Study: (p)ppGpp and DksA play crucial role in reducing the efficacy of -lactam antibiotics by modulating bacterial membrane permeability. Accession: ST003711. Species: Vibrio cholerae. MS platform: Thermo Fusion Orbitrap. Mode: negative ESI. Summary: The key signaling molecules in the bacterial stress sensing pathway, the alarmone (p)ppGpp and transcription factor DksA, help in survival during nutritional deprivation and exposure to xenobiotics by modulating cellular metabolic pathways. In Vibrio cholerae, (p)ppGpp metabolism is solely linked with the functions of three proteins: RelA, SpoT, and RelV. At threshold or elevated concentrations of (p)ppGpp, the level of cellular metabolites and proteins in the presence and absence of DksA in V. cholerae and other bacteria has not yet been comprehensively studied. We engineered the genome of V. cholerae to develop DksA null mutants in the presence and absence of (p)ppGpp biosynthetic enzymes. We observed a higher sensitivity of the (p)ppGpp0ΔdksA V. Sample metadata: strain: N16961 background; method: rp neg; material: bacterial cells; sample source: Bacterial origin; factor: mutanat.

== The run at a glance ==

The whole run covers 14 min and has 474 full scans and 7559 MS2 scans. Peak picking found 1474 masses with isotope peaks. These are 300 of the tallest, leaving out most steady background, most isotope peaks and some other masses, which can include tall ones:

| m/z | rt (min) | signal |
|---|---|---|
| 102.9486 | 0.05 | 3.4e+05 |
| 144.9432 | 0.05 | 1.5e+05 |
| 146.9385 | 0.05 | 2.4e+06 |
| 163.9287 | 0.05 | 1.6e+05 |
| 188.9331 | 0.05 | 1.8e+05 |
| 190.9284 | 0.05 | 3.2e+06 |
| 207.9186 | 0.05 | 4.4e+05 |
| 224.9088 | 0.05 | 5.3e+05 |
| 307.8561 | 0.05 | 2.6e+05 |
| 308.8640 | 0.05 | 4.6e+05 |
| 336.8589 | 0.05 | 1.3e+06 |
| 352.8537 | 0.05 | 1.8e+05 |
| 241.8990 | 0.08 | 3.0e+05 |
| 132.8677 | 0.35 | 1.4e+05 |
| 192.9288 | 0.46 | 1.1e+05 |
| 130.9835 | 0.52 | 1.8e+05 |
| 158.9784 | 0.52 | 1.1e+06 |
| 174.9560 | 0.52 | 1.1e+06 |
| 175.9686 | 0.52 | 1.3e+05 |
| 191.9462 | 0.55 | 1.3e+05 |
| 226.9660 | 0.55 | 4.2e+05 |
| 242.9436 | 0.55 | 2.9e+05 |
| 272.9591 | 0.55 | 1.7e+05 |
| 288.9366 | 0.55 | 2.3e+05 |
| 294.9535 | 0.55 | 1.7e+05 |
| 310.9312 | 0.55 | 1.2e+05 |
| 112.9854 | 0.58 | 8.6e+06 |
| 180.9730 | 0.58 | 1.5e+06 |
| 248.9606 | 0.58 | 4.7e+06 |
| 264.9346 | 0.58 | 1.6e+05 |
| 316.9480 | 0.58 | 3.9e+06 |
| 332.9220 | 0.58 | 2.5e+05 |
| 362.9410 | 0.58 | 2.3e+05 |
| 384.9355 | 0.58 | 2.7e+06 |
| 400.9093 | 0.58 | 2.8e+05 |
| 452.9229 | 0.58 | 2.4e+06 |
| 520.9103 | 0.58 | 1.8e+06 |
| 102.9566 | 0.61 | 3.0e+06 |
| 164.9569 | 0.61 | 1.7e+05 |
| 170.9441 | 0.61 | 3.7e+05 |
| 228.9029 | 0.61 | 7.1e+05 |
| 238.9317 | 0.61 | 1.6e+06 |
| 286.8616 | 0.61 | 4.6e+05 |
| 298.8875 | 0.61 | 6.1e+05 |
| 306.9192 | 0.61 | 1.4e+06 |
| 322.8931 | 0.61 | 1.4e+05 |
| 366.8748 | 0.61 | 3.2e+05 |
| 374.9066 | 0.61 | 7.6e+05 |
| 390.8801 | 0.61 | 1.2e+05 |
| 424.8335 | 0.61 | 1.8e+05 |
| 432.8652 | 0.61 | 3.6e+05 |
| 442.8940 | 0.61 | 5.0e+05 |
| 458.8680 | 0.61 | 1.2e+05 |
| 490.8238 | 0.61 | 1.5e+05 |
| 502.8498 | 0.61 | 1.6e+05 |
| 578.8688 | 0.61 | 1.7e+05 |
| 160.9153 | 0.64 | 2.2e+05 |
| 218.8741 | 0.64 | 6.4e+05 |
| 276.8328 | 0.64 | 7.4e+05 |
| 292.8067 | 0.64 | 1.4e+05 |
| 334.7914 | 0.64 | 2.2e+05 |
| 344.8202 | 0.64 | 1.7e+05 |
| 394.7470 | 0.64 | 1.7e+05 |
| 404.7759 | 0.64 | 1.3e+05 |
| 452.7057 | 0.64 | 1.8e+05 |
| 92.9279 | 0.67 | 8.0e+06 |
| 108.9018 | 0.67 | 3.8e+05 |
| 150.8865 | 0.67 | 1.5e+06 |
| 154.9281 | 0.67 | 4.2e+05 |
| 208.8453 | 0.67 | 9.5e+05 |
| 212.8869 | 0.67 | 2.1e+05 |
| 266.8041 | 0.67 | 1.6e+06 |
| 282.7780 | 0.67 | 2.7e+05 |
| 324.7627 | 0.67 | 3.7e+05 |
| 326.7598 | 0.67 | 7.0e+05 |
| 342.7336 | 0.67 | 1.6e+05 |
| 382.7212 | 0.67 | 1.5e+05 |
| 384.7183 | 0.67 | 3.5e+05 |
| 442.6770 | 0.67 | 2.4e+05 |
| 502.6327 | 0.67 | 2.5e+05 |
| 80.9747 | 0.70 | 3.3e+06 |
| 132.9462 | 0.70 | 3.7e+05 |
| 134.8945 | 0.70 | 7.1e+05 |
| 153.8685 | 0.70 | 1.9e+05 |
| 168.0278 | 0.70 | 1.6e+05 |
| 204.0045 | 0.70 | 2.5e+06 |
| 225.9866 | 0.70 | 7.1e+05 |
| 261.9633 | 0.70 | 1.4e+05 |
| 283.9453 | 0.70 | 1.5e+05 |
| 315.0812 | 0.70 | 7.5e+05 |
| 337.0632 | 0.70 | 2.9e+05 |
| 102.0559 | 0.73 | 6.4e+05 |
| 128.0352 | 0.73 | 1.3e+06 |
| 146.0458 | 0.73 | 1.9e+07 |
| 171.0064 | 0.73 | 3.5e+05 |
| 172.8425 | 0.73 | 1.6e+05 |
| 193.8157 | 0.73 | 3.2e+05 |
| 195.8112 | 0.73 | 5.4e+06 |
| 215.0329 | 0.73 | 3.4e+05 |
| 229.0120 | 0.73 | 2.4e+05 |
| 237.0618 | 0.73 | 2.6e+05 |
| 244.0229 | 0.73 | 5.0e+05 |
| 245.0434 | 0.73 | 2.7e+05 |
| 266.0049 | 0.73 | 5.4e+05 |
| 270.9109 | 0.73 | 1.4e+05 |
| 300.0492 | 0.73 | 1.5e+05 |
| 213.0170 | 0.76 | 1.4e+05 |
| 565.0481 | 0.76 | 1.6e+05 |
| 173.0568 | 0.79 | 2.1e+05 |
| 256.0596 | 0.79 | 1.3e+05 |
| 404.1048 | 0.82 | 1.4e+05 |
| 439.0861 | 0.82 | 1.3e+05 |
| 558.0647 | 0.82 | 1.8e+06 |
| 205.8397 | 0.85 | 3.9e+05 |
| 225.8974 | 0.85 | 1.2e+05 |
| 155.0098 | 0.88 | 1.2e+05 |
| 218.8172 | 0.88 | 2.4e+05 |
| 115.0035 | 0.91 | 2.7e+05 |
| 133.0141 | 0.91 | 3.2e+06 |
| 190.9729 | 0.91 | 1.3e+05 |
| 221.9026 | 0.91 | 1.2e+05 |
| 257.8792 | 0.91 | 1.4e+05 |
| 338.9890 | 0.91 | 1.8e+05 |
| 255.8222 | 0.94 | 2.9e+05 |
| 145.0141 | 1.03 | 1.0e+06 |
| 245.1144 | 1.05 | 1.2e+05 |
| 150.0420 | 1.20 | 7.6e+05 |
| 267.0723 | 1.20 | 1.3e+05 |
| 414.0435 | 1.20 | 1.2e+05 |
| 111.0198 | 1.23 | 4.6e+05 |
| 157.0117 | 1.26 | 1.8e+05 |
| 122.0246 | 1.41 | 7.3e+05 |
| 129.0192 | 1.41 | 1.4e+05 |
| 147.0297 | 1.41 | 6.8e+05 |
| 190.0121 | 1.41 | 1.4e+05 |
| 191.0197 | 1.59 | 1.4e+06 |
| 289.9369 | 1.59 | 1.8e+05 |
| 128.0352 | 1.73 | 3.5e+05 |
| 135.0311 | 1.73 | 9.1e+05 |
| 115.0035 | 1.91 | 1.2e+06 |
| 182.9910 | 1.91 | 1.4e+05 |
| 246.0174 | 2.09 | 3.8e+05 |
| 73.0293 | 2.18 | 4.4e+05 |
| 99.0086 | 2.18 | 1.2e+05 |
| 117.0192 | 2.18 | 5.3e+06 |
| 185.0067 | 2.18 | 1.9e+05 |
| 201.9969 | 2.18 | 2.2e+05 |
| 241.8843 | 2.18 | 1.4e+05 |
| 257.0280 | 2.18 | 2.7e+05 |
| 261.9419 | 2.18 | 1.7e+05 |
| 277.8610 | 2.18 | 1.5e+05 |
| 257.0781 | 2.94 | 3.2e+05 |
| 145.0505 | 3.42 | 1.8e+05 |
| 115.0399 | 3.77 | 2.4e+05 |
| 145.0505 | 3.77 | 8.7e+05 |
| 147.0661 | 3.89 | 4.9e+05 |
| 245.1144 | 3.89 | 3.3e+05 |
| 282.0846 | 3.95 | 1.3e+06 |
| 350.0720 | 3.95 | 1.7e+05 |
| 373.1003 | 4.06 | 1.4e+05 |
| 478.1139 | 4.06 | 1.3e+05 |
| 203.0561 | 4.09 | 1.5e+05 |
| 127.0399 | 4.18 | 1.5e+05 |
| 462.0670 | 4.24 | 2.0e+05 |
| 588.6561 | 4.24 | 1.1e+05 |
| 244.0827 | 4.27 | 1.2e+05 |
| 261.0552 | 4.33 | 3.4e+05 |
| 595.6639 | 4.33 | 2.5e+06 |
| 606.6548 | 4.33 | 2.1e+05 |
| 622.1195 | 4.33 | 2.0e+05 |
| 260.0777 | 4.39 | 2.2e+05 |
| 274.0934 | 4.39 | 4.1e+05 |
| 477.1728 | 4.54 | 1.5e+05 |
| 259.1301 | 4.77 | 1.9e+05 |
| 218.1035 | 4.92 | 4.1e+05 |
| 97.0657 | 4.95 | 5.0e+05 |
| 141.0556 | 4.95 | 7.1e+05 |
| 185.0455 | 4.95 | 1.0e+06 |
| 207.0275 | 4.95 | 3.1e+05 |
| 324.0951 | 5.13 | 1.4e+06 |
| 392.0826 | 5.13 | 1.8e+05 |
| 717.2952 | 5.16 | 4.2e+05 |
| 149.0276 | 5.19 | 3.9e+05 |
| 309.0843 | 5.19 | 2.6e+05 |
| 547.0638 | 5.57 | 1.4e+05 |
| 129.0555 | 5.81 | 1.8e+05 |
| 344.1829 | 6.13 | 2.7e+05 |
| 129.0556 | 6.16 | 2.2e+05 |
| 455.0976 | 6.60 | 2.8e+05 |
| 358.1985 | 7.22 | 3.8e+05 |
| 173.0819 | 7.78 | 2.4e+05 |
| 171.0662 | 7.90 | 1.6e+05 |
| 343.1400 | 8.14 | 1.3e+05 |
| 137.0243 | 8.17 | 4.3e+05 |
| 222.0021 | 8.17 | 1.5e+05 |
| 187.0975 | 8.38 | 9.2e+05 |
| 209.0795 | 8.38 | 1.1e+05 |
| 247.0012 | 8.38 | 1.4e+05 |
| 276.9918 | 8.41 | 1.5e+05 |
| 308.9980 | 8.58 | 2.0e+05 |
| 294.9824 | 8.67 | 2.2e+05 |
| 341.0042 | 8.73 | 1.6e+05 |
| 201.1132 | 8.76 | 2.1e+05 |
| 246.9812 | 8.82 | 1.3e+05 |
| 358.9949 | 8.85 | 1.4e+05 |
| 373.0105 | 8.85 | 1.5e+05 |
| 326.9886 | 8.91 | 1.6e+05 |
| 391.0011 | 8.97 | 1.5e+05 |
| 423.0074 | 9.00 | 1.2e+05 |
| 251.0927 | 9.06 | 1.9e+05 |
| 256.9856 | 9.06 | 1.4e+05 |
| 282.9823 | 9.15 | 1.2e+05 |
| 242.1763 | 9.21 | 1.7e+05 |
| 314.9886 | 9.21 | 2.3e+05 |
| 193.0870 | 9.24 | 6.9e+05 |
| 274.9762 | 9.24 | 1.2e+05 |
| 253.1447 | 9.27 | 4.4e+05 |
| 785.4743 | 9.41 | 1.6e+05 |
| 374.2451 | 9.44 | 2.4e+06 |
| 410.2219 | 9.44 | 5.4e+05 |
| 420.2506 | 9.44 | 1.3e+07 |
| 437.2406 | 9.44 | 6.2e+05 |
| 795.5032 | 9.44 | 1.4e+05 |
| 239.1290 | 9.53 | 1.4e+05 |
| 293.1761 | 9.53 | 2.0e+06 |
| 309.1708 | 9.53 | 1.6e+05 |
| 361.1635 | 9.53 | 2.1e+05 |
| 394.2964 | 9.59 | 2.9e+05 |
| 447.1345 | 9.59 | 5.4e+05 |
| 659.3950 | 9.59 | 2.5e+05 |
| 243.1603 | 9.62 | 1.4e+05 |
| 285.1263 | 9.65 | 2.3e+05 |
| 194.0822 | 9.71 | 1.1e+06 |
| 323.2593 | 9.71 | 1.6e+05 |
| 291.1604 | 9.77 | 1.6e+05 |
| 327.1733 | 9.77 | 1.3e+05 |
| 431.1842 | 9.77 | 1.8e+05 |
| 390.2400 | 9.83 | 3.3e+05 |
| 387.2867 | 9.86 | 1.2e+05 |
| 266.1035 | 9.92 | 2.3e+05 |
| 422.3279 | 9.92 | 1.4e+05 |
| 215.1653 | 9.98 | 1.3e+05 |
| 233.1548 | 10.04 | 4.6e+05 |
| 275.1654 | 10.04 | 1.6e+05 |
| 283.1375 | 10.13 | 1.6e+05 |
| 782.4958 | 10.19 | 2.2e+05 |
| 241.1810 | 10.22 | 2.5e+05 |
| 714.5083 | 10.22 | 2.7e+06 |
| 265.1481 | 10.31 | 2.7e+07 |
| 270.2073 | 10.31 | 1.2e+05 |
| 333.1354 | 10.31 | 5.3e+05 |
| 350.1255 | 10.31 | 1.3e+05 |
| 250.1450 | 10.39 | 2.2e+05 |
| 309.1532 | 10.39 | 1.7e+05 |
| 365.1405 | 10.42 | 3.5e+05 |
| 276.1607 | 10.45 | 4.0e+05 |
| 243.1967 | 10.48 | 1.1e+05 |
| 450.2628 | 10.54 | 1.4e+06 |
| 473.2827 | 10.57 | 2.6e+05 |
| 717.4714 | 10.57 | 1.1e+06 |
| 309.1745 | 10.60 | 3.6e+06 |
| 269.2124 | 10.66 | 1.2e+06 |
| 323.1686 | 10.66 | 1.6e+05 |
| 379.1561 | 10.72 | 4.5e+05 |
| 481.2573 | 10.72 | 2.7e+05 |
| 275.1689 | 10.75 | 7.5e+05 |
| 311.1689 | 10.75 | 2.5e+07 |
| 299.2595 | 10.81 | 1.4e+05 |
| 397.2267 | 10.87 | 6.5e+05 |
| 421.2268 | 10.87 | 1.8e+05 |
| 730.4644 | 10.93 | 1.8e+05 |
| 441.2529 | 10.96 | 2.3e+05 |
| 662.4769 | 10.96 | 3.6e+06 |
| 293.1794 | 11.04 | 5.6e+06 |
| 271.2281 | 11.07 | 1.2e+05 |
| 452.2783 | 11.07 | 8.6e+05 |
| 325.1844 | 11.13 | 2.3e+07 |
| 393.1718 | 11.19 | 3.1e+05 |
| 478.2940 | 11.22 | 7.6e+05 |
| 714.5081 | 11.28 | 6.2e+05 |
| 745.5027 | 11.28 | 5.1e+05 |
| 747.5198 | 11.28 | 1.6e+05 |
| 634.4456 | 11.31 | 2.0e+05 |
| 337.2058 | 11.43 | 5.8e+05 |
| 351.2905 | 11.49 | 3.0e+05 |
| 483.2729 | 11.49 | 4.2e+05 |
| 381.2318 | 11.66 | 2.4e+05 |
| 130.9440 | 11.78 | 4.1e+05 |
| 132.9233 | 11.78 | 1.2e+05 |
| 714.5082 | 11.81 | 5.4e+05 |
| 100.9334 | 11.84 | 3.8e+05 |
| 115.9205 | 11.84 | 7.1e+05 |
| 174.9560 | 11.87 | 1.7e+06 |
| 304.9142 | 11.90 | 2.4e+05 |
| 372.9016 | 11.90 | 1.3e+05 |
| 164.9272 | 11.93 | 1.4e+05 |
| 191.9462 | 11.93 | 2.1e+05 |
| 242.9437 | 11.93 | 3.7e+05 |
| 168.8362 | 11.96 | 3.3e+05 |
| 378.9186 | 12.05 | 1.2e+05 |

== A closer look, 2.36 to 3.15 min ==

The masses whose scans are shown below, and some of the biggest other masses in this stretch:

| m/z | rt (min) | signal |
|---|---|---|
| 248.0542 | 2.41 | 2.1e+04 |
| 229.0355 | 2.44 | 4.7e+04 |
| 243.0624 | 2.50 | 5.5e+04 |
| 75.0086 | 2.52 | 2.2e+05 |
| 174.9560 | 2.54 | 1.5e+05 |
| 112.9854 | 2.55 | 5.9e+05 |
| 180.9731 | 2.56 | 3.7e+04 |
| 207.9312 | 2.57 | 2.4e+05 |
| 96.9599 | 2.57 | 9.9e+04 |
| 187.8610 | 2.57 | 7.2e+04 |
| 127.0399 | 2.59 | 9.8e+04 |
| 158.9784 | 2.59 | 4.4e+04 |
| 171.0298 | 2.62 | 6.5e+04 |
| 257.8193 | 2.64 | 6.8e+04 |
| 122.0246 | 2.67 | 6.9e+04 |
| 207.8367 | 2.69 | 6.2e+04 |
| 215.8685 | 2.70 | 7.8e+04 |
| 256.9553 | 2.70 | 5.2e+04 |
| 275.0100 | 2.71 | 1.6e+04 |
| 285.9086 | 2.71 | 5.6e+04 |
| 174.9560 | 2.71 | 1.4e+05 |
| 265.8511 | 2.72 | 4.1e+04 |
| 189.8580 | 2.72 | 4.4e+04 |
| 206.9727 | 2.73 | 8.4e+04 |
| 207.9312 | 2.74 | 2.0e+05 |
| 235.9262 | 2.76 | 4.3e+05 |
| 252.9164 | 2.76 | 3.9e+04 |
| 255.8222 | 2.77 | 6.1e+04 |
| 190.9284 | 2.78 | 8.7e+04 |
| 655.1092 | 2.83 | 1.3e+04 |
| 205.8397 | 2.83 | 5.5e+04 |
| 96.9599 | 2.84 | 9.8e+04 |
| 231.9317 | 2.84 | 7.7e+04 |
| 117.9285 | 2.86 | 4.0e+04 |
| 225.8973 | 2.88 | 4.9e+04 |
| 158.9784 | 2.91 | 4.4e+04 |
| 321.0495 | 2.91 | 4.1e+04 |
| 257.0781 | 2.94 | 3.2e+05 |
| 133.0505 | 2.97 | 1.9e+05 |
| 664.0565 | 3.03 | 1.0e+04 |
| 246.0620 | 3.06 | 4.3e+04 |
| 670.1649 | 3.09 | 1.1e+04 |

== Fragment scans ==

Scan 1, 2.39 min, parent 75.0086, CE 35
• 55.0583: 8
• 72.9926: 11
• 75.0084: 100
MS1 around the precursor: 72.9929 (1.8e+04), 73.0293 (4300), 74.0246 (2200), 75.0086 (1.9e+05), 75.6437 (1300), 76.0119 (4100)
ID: Ion formula C2H3O3-; adduct and structure open. A better scan would help confirm this.

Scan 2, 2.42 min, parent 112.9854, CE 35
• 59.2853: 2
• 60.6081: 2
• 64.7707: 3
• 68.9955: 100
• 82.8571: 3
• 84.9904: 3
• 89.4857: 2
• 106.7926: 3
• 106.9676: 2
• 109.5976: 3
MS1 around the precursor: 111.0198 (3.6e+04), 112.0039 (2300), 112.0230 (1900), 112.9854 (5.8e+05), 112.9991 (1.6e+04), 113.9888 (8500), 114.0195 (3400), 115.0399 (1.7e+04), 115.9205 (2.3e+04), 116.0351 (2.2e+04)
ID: Tentatively Trifluoroacetic acid, O=C(O)C(F)(F)F (C2HF3O2, [M-H]-). Likely class: Carboxylic acids and derivatives.
Chance of each structure for C2HF3O2 [M-H]-:
- Trifluoroacetic acid, O=C(O)C(F)(F)F 0.51
- something else 0.49
Peaks:
- 68.9955: CF3-

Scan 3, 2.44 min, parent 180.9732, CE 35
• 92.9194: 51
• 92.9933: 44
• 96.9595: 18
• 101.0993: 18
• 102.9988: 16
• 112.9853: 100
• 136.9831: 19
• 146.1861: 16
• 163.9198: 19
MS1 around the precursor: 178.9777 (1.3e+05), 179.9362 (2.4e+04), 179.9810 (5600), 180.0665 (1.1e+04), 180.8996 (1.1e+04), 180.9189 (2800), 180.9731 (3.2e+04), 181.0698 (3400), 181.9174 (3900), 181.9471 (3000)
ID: Reads as inorganic or metal-containing ion.

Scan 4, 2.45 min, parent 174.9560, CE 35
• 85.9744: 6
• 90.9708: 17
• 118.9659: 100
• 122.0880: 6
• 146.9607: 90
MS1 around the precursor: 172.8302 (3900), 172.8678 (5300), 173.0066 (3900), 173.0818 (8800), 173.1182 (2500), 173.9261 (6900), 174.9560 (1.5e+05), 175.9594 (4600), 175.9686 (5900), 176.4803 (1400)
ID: Likely calcium adduct ion: CaC3H3O6-.

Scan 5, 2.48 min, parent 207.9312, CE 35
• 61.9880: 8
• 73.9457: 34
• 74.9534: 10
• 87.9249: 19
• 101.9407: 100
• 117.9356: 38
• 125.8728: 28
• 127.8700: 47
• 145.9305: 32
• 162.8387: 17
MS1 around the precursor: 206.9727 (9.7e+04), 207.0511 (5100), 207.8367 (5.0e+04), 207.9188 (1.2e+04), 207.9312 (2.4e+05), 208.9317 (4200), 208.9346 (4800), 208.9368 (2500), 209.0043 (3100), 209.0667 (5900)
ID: Reads as inorganic or metal-containing ion.

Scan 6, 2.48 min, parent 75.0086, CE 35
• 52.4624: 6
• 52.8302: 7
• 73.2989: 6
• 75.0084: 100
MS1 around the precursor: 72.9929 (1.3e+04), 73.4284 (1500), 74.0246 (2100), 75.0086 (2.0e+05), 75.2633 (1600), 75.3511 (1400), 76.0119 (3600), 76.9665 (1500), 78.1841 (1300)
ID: Ion formula C2H3O3-; adduct and structure open. A better scan would help confirm this.

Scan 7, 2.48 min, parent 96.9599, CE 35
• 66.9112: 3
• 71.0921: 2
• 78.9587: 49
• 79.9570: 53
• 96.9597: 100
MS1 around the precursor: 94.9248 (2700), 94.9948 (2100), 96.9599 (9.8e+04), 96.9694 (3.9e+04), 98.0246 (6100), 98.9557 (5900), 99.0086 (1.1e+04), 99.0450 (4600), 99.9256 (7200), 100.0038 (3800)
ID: Reads as inorganic or metal-containing ion. A better scan would help confirm this.

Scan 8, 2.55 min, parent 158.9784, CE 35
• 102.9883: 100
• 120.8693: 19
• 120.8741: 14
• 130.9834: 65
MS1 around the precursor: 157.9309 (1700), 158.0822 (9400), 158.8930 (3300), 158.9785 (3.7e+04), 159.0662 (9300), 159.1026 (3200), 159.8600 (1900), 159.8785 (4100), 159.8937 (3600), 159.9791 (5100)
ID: Reads as inorganic or metal-containing ion.

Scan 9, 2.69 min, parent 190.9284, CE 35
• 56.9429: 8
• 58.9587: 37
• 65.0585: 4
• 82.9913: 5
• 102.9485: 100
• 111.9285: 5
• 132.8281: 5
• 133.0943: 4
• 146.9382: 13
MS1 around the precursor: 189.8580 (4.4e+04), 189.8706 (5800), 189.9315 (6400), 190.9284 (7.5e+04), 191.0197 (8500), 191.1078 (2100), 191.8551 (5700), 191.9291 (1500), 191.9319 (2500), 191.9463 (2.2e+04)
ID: Reads as inorganic or metal-containing ion.

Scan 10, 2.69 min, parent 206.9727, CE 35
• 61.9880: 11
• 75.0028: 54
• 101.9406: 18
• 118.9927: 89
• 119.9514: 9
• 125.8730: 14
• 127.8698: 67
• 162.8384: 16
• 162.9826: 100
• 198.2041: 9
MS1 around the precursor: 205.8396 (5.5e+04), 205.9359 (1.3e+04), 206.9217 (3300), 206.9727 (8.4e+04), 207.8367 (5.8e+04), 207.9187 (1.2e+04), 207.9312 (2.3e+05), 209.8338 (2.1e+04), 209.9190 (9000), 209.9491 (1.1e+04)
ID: Reads as inorganic or metal-containing ion.

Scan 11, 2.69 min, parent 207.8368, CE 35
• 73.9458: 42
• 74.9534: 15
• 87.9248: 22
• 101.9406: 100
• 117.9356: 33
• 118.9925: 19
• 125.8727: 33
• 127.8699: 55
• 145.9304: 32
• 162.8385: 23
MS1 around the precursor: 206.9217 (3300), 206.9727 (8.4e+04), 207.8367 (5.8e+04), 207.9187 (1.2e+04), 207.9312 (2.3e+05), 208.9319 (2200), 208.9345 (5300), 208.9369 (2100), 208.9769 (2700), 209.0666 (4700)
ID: Reads as inorganic or metal-containing ion. The spectrum may be mixed.

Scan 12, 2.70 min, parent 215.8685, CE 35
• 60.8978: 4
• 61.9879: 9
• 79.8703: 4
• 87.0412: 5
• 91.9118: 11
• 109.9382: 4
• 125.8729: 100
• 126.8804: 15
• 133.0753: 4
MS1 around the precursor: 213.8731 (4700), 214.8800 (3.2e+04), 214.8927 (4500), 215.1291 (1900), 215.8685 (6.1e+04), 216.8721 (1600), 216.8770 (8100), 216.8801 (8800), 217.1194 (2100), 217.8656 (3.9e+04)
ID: Reads as inorganic or metal-containing ion.

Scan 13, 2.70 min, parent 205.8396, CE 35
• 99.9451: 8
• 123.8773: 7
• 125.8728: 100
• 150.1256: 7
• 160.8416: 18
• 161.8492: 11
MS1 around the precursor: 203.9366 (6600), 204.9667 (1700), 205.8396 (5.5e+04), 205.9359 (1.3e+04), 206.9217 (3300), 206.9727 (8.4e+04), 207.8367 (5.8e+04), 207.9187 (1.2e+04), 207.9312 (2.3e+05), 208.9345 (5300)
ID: Reads as inorganic or metal-containing ion.

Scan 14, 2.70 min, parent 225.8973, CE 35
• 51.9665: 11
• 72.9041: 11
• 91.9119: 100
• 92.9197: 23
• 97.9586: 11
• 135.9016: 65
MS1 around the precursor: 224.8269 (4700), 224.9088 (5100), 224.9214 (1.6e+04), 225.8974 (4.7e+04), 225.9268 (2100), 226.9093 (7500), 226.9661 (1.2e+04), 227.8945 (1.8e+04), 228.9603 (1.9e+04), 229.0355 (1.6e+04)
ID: Reads as inorganic or metal-containing ion.

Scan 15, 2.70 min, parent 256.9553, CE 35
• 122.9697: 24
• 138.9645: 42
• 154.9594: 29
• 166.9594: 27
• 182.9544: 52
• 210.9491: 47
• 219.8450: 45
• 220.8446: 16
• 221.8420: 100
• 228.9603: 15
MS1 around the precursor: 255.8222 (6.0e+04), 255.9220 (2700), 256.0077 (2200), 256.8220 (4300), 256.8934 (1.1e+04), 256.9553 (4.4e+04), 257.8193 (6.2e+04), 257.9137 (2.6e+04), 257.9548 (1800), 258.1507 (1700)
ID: Reads as inorganic or metal-containing ion.

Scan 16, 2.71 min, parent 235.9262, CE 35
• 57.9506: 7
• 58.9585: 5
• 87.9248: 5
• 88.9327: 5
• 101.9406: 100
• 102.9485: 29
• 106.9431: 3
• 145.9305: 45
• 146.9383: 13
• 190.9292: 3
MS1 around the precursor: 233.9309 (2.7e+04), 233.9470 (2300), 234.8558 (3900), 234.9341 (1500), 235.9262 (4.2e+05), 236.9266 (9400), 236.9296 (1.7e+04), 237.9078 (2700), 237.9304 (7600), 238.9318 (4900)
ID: Reads as inorganic or metal-containing ion.

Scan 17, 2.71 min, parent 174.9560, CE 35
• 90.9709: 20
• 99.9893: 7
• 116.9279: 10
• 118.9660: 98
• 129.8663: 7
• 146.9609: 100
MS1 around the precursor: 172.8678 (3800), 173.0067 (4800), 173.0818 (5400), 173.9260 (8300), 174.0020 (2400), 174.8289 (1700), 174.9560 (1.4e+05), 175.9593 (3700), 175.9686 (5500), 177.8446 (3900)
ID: Likely calcium adduct ion: CaC3H3O6-.

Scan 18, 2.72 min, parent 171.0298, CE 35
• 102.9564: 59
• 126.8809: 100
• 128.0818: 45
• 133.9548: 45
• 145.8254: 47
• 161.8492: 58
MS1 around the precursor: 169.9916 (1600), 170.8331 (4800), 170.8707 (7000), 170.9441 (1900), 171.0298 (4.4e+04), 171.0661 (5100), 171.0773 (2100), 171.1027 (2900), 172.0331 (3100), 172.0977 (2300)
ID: Reads as inorganic or metal-containing ion.

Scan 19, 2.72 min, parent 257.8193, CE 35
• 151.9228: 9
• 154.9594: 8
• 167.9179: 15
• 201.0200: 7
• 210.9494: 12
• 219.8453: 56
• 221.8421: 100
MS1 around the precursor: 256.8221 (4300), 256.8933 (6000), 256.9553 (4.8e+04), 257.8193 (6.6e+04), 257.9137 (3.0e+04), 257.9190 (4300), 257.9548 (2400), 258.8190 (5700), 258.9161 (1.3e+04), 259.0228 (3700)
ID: Reads as inorganic or metal-containing ion.

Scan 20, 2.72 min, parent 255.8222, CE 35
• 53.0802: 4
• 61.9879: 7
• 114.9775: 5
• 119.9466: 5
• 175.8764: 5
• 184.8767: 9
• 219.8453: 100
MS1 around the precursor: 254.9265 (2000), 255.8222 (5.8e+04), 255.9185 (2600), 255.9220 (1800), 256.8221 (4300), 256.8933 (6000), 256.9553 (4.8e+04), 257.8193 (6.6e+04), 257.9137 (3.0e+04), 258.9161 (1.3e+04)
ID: Reads as inorganic or metal-containing ion.

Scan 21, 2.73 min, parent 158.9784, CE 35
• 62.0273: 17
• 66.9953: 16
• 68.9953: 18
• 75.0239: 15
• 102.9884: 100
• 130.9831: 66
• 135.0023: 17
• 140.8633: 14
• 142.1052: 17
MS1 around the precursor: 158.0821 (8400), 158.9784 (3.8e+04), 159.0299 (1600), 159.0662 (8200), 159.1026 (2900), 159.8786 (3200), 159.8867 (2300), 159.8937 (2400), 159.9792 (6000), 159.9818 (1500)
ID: Likely magnesium adduct ion: MgC3H3O6-. A better scan would help confirm this.

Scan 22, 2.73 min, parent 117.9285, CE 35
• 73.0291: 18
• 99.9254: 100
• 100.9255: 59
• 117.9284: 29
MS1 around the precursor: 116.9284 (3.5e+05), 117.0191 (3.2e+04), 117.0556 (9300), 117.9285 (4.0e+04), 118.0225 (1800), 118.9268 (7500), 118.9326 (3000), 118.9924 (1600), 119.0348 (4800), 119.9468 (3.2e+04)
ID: Reads as inorganic or metal-containing ion.

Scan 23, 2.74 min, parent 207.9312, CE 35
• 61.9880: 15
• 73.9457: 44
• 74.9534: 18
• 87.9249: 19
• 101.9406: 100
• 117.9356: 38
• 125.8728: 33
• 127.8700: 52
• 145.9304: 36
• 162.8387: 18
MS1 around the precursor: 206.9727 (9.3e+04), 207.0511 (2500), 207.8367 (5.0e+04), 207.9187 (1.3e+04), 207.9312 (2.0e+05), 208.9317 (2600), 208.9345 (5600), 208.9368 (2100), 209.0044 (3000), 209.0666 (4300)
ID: Reads as inorganic or metal-containing ion.

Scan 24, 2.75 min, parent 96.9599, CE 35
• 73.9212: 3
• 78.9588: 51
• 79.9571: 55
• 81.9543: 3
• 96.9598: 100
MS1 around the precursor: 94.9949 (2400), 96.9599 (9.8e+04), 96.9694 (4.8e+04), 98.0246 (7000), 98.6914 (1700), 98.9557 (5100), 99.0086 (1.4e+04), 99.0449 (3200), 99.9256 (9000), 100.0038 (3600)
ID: Reads as inorganic or metal-containing ion. A better scan would help confirm this.

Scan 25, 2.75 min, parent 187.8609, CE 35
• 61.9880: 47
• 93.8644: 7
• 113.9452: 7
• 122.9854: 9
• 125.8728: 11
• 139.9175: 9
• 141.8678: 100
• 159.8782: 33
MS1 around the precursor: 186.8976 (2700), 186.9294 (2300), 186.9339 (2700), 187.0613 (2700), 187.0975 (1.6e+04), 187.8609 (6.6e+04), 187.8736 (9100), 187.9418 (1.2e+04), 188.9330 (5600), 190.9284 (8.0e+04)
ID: Reads as inorganic or metal-containing ion.

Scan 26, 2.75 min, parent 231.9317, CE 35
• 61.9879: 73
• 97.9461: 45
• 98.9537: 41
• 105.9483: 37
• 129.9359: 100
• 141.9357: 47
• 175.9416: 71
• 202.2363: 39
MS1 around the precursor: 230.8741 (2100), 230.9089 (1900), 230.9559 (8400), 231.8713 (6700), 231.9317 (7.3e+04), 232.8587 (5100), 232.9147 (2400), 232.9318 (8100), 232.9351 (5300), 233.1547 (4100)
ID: Reads as inorganic or metal-containing ion.

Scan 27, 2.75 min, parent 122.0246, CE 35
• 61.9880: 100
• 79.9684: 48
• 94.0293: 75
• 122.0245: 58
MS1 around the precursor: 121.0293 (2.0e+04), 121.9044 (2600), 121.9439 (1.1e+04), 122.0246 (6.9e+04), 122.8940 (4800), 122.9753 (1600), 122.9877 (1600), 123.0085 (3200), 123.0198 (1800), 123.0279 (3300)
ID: Tentative composition C6H4NO2-. A better scan would help confirm this. Some main peaks are unassigned, so the spectrum may be mixed.

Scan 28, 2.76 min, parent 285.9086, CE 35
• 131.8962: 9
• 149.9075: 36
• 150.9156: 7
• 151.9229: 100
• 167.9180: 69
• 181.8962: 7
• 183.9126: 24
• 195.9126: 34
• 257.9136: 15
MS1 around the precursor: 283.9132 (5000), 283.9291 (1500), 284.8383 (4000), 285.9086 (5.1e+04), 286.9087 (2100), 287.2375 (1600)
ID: Reads as inorganic or metal-containing ion.

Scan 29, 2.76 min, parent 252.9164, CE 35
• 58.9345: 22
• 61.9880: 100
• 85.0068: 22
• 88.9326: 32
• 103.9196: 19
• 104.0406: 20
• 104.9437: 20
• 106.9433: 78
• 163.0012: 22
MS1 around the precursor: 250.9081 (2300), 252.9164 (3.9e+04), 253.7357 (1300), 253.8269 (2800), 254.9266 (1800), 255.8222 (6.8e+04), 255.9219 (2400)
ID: Reads as inorganic or metal-containing ion. A better scan would help confirm this.

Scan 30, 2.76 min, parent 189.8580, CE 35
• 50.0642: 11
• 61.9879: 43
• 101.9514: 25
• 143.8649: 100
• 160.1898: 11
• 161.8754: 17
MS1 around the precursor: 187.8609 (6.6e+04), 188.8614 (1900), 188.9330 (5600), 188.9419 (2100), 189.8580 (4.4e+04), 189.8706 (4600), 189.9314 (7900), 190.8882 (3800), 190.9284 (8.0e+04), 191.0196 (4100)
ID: Reads as inorganic or metal-containing ion. A better scan would help confirm this.

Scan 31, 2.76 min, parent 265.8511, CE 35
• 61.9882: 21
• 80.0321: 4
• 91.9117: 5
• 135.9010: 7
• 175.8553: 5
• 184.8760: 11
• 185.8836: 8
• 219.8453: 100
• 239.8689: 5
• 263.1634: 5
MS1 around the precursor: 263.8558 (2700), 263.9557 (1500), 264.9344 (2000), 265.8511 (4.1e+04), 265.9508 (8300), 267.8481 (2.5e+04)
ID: Reads as inorganic or metal-containing ion.

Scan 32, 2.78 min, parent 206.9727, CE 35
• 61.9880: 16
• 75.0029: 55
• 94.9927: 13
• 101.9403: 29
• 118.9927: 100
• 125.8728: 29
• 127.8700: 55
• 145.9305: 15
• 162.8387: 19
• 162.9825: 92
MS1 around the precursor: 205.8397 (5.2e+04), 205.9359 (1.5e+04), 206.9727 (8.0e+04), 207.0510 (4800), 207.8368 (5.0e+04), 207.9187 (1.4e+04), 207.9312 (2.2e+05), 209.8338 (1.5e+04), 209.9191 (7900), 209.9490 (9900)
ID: Reads as inorganic or metal-containing ion.

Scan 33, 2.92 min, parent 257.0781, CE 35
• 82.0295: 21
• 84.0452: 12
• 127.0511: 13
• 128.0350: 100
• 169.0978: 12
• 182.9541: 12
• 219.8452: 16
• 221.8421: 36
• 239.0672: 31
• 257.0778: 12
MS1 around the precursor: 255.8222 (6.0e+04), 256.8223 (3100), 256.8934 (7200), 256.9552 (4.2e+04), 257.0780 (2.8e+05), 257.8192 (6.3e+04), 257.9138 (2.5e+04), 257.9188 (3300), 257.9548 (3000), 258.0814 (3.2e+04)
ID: Ion formula C10H13N2O6-; adduct and structure open. Likely class: Carboxylic acids and derivatives.
Peaks:
- 82.0295: C4H4NO-
- 84.0452: C4H6NO-
- 127.0511: C5H7N2O2-
- 128.0350: C5H6NO3-
- 169.0978: C8H13N2O2-
- 239.0672: C10H11N2O5-
- 257.0778: C10H13N2O6- (precursor)

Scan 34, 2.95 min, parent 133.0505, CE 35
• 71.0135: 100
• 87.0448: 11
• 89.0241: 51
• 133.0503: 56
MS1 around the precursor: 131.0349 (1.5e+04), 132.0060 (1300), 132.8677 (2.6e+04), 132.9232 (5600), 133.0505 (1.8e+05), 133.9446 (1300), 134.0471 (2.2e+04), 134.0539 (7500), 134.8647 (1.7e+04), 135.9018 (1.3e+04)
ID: Ion formula C5H9O4-; adduct and structure open.
Peaks:
- 71.0135: C3H3O2-
- 87.0448: C4H7O2-
- 89.0241: C3H5O3-
- 133.0503: C5H9O4- (precursor)

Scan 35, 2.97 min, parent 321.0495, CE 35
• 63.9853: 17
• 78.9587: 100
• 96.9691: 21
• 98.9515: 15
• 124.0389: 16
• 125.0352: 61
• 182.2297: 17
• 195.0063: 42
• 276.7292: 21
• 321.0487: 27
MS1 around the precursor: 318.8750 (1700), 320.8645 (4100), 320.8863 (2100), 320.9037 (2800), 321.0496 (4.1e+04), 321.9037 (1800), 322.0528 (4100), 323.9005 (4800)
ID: Ion formula C10H14N2O8P-; adduct and structure open.
Peaks:
- 78.9587: O3P-
- 96.9691: H2O4P-
- 125.0352: C5H5N2O2-
- 195.0063: C5H8O6P-
- 321.0487: C10H14N2O8P- (precursor)

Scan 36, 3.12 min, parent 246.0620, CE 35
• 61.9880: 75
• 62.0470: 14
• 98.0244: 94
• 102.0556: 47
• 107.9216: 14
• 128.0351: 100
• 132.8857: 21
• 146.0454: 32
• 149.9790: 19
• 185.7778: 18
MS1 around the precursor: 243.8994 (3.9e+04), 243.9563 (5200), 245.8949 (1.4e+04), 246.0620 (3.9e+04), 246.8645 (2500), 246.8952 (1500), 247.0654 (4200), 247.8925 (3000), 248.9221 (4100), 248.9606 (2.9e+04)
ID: Ion formula C9H12NO7-; adduct and structure open. Likely class: Carboxylic acids and derivatives.
Peaks:
- 98.0244: C4H4NO2-
- 102.0556: C4H8NO2-
- 128.0351: C5H6NO3-
- 146.0454: C5H8NO4-

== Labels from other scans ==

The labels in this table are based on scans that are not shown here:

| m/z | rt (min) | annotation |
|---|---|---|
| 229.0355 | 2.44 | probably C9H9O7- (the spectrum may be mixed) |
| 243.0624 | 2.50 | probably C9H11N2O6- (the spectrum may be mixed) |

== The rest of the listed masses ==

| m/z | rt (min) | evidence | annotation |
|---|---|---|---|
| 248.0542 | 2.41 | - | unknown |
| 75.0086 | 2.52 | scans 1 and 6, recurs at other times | probably C2H3O3- (perhaps background, or a peak's tail) |
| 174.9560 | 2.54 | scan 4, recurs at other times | probably a calcium adduct ion (perhaps background, or a peak's tail) |
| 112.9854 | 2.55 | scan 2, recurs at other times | tentatively Trifluoroacetic acid, C2HF3O2 [M-H]-, usually a lab contaminant (perhaps background, or a peak's tail) |
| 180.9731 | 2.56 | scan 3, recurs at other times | probably an inorganic or metal-containing ion (perhaps background, or a peak's tail) |
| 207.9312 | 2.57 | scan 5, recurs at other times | probably an inorganic or metal-containing ion (perhaps background, or a peak's tail) |
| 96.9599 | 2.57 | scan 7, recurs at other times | probably an inorganic or metal-containing ion (perhaps background, or a peak's tail) |
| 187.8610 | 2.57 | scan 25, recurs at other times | probably an inorganic or metal-containing ion (perhaps background, or a peak's tail) |
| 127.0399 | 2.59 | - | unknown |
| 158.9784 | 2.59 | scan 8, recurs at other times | probably an inorganic or metal-containing ion (perhaps background, or a peak's tail) |
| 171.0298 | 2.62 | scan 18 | probably an inorganic or metal-containing ion |
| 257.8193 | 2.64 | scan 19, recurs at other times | probably an inorganic or metal-containing ion (perhaps background, or a peak's tail) |
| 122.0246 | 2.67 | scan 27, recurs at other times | tentatively C6H4NO2- (the spectrum may be mixed) (perhaps background, or a peak's tail) |
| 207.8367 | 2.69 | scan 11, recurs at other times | probably an inorganic or metal-containing ion (perhaps background, or a peak's tail) |
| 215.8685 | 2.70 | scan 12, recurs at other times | probably an inorganic or metal-containing ion (perhaps background, or a peak's tail) |
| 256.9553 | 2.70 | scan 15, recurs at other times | probably an inorganic or metal-containing ion (perhaps background, or a peak's tail) |
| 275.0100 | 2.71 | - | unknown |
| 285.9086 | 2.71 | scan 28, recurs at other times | probably an inorganic or metal-containing ion (perhaps background, or a peak's tail) |
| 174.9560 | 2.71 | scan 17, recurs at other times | probably a calcium adduct ion (perhaps background, or a peak's tail) |
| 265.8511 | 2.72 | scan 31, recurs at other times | probably an inorganic or metal-containing ion (perhaps background, or a peak's tail) |
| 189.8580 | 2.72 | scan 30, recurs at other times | probably an inorganic or metal-containing ion (perhaps background, or a peak's tail) |
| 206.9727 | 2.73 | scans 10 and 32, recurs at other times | probably an inorganic or metal-containing ion (perhaps background, or a peak's tail) |
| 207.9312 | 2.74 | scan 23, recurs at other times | probably an inorganic or metal-containing ion (perhaps background, or a peak's tail) |
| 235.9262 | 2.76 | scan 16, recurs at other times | probably an inorganic or metal-containing ion (perhaps background, or a peak's tail) |
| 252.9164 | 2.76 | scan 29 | probably an inorganic or metal-containing ion |
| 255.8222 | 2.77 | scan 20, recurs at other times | probably an inorganic or metal-containing ion (perhaps background, or a peak's tail) |
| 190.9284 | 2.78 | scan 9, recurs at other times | probably an inorganic or metal-containing ion (perhaps background, or a peak's tail) |
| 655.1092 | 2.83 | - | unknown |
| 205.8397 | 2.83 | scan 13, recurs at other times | probably an inorganic or metal-containing ion (perhaps background, or a peak's tail) |
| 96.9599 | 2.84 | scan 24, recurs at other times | probably an inorganic or metal-containing ion (perhaps background, or a peak's tail) |
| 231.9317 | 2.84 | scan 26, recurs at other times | probably an inorganic or metal-containing ion (perhaps background, or a peak's tail) |
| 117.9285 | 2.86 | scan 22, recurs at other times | probably an inorganic or metal-containing ion (perhaps background, or a peak's tail) |
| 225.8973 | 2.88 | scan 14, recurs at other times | probably an inorganic or metal-containing ion (perhaps background, or a peak's tail) |
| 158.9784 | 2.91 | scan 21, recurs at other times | probably a magnesium adduct ion (perhaps background, or a peak's tail) |
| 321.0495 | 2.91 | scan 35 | C10H14N2O8P- |
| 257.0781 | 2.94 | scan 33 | C10H13N2O6- |
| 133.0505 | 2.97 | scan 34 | C5H9O4- |
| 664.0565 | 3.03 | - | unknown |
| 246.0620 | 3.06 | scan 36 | C9H12NO7- |
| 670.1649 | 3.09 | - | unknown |